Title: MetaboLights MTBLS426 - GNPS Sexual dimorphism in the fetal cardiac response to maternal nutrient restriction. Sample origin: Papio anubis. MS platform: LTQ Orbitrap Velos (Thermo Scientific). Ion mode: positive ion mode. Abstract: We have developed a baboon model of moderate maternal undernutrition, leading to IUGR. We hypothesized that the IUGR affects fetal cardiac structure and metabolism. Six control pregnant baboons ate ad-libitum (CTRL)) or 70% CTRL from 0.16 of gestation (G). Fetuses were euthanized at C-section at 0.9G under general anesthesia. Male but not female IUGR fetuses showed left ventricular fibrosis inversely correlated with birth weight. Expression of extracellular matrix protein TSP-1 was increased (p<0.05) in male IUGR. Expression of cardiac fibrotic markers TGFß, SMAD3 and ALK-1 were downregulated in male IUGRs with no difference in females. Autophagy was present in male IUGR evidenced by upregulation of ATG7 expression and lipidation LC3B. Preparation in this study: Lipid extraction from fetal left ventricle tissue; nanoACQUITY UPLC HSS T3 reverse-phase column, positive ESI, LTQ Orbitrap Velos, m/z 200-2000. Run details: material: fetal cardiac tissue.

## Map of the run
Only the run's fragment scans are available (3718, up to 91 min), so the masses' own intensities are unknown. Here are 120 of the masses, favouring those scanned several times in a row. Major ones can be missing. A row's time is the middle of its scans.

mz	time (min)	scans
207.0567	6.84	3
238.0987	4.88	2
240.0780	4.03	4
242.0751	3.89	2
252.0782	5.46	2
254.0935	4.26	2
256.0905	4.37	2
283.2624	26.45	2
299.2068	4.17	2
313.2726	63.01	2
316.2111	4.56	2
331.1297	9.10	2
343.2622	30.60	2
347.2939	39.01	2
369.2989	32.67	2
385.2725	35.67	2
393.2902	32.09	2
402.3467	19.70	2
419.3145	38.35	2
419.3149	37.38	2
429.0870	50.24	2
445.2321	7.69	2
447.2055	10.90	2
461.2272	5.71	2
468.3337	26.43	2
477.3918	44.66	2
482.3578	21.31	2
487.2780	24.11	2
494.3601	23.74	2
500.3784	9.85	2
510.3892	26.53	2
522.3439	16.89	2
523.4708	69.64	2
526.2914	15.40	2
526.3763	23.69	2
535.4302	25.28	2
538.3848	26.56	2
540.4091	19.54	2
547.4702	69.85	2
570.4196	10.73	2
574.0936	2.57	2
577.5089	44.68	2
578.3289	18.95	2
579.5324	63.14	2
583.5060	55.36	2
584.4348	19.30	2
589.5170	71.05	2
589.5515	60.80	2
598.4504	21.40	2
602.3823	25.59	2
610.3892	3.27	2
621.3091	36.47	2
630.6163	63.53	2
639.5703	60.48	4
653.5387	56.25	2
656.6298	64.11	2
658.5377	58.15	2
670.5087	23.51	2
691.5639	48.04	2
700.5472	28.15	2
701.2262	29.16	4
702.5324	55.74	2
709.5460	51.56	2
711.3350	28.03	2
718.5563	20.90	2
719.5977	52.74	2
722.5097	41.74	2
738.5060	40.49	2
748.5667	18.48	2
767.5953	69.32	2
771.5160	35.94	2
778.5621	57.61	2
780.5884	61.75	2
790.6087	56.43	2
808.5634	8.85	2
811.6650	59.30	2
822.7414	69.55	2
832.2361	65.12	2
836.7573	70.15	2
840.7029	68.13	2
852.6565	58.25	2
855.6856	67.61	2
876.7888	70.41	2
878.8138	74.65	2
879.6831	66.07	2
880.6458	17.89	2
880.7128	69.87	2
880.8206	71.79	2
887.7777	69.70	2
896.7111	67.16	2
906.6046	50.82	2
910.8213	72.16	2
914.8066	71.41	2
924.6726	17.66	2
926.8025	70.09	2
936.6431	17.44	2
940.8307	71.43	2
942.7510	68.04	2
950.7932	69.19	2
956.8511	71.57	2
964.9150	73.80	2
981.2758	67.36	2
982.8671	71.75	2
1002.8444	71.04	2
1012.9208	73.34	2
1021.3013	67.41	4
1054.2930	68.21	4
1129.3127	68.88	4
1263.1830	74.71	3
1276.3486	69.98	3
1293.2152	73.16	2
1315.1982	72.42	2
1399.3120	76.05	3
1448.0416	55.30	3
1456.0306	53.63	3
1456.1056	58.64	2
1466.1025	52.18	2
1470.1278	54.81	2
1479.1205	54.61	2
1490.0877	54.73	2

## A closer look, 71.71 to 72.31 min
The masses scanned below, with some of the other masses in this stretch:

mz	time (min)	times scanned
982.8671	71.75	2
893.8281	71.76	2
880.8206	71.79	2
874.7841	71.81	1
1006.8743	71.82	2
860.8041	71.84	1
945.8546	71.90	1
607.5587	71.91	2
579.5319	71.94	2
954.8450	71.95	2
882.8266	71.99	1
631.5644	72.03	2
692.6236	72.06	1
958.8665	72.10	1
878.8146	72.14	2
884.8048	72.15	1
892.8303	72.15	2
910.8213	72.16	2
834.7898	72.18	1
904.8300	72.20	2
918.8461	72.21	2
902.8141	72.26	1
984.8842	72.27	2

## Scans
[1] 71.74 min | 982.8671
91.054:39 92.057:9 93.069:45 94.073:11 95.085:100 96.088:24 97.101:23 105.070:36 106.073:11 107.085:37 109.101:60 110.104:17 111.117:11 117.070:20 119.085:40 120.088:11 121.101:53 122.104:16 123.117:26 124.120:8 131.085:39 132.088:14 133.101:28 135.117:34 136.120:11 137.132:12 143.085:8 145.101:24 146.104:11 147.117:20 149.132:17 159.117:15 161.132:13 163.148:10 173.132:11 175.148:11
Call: Best ion formula, uncertain: C63H114NO6+.

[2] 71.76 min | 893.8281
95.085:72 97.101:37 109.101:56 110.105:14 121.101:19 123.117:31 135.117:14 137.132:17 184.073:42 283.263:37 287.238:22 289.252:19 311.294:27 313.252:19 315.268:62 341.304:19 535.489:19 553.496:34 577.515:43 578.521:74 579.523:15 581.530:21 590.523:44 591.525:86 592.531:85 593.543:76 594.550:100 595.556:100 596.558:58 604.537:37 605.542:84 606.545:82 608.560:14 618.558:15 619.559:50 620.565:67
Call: Fragments with one fitting formula: 137.132 C10H17+, 135.117 C10H15+, 123.117 C9H15+, 121.101 C9H13+, 109.101 C8H13+, 97.101 C7H13+, 95.085 C7H11+.

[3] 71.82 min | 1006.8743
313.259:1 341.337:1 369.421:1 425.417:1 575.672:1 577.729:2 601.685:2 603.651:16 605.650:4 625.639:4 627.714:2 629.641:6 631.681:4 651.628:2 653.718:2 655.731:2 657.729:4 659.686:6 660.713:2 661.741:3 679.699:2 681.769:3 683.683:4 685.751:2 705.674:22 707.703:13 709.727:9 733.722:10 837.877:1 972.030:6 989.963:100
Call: Best ion formula, uncertain: C65H116NO6+. Much of the strong signal is not assigned to this ion.

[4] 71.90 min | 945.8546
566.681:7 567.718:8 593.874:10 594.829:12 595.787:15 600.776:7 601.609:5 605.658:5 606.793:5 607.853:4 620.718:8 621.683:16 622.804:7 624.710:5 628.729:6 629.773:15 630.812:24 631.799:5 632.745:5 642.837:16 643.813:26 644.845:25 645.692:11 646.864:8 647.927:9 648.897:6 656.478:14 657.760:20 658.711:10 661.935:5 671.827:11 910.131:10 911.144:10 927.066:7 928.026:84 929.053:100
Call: Best ion formula, uncertain: C59H113N2O6+. This ion alone may not settle the call.

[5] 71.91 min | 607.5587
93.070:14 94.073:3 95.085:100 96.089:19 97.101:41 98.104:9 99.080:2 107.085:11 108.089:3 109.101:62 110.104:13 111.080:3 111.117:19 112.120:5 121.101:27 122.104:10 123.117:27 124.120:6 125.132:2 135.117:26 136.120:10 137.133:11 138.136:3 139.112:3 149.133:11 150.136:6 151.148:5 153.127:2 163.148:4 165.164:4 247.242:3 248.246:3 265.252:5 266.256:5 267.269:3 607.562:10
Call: Fragments with one fitting formula: 151.148 C11H19+, 149.133 C11H17+, 137.133 C10H17+, 135.117 C10H15+, 123.117 C9H15+, 121.101 C9H13+, 111.117 C8H15+, 109.101 C8H13+, 107.085 C8H11+, 97.101 C7H13+, 95.085 C7H11+, 93.070 C7H9+.

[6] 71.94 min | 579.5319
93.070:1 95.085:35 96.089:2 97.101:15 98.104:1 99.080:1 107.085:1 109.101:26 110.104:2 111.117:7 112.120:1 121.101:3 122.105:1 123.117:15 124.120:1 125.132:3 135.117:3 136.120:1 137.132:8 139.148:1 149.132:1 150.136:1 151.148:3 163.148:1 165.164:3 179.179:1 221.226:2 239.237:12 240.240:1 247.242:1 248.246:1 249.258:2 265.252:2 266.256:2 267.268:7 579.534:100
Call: Best ion formula, uncertain: C37H71O4+.
Fragment ions:
  579.534 = C37H71O4+ (precursor)
  267.268 = C18H35O+
  265.252 = C18H33O+
  249.258 = C18H33+
  239.237 = C16H31O+
  221.226 = C16H29+
  165.164 = C12H21+
  151.148 = C11H19+
  149.132 = C11H17+
  137.132 = C10H17+
  135.117 = C10H15+
  125.132 = C9H17+
  123.117 = C9H15+
  121.101 = C9H13+
  111.117 = C8H15+
  109.101 = C8H13+
  97.101 = C7H13+
  95.085 = C7H11+

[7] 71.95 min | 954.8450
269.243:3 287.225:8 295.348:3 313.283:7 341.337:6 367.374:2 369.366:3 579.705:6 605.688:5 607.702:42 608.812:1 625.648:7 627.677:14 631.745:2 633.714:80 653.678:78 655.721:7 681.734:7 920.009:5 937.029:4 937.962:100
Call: Best ion formula, uncertain: C61H112NO6+.
Fragment ions:
  653.678 = C43H89O3+
  627.677 = C45H87+
  625.648 = C41H85O3+

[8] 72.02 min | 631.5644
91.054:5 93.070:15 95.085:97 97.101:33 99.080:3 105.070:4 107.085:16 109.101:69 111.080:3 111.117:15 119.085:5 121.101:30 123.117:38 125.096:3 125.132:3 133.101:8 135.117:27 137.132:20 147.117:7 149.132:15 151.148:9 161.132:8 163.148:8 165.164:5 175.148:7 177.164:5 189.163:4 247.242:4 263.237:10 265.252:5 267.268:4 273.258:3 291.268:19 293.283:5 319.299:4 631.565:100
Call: Best ion formula, uncertain: C41H75O4+.
Fragment ions:
  631.565 = C41H75O4+ (precursor)
  293.283 = C20H37O+
  291.268 = C20H35O+
  265.252 = C18H33O+
  263.237 = C18H31O+
  189.163 = C14H21+
  177.164 = C13H21+
  175.148 = C13H19+
  165.164 = C12H21+
  163.148 = C12H19+
  161.132 = C12H17+
  151.148 = C11H19+
  149.132 = C11H17+
  147.117 = C11H15+
  137.132 = C10H17+
  135.117 = C10H15+
  133.101 = C10H13+
  123.117 = C9H15+
  121.101 = C9H13+
  119.085 = C9H11+
  111.117 = C8H15+
  109.101 = C8H13+
  107.085 = C8H11+
  105.070 = C8H9+
  97.101 = C7H13+
  95.085 = C7H11+
  93.070 = C7H9+
  91.054 = C7H7+

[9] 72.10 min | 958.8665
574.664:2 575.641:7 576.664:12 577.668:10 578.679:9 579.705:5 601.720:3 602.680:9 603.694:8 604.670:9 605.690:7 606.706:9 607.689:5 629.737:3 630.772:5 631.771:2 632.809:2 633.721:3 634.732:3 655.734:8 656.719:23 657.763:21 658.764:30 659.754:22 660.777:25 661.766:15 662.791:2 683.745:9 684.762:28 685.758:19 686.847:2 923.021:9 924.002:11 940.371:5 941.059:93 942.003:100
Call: Best ion formula, uncertain: C61H114NO6+. What was isolated is the M+2 isotope of that ion.

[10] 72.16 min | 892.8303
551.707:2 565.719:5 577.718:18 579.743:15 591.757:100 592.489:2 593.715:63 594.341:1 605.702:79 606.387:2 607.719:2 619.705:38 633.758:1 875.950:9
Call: Best ion formula, uncertain: C56H110NO6+.

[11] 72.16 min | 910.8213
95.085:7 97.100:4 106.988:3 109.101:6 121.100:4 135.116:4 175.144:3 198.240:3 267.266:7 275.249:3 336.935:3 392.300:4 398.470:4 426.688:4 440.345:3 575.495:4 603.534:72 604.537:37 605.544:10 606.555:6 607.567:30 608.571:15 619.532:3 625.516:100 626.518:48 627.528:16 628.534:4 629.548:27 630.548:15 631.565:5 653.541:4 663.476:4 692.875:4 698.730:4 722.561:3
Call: Fragments with one fitting formula: 109.101 C8H13+, 95.085 C7H11+.

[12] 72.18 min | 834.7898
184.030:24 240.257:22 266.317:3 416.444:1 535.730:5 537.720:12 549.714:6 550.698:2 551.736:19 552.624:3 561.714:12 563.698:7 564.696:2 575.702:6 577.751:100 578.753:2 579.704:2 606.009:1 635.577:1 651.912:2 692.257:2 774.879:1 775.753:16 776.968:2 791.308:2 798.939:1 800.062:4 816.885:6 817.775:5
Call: Best ion formula, uncertain: C53H104NO5+. This scan alone may not settle the call.

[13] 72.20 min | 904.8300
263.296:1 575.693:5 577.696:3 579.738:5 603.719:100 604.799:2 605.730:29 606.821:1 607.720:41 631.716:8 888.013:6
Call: Best ion formula, uncertain: C57H110NO6+.

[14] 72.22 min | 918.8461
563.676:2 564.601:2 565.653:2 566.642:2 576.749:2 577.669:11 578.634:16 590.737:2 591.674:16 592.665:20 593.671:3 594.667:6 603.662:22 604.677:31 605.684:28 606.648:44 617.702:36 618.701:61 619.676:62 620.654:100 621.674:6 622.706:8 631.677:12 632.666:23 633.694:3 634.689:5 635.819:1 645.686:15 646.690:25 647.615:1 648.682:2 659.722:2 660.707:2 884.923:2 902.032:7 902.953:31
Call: Best ion formula, uncertain: C58H112NO6+.

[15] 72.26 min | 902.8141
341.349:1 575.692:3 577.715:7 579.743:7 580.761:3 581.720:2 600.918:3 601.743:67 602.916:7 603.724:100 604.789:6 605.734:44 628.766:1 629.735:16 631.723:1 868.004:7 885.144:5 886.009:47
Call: The ion is C57H108NO6+.

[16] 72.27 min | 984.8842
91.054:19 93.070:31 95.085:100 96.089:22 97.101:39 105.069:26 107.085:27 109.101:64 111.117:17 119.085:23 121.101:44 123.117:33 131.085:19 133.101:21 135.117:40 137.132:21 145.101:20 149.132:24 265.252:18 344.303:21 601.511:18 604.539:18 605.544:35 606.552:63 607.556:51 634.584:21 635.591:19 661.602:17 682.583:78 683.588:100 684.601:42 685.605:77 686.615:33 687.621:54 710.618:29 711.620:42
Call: Best ion formula, uncertain: C63H116NO6+. What was isolated is the M+2 isotope of that ion.

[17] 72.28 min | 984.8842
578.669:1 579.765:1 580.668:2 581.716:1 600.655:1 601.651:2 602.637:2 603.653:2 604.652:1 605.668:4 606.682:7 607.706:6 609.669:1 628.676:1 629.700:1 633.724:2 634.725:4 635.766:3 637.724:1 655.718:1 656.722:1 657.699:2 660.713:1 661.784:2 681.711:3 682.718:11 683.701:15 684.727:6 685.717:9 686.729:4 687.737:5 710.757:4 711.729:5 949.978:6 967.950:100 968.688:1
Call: Best ion formula, uncertain: C63H116NO6+. What was isolated is the M+2 isotope of that ion.

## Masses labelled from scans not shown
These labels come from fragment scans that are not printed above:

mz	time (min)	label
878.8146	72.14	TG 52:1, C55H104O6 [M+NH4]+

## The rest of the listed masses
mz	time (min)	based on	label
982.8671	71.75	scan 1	perhaps an isotope peak of C63H114NO6+
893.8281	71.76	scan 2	unknown
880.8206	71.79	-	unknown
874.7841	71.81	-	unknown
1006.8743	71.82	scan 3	tentatively C65H116NO6+ (the spectrum may be mixed)
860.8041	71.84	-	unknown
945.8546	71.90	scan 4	tentatively C59H113N2O6+
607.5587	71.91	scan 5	unknown
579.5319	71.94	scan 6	tentatively C37H71O4+
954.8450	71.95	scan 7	tentatively C61H112NO6+
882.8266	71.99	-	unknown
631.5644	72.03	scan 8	tentatively C41H75O4+
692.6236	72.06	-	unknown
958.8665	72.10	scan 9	perhaps an isotope peak of C61H114NO6+
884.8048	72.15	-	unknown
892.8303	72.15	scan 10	tentatively C56H110NO6+
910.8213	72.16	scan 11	unknown
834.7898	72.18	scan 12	tentatively C53H104NO5+
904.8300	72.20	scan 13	tentatively C57H110NO6+
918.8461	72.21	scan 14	tentatively C58H112NO6+
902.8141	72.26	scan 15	probably C57H108NO6+
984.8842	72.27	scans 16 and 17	perhaps an isotope peak of C63H116NO6+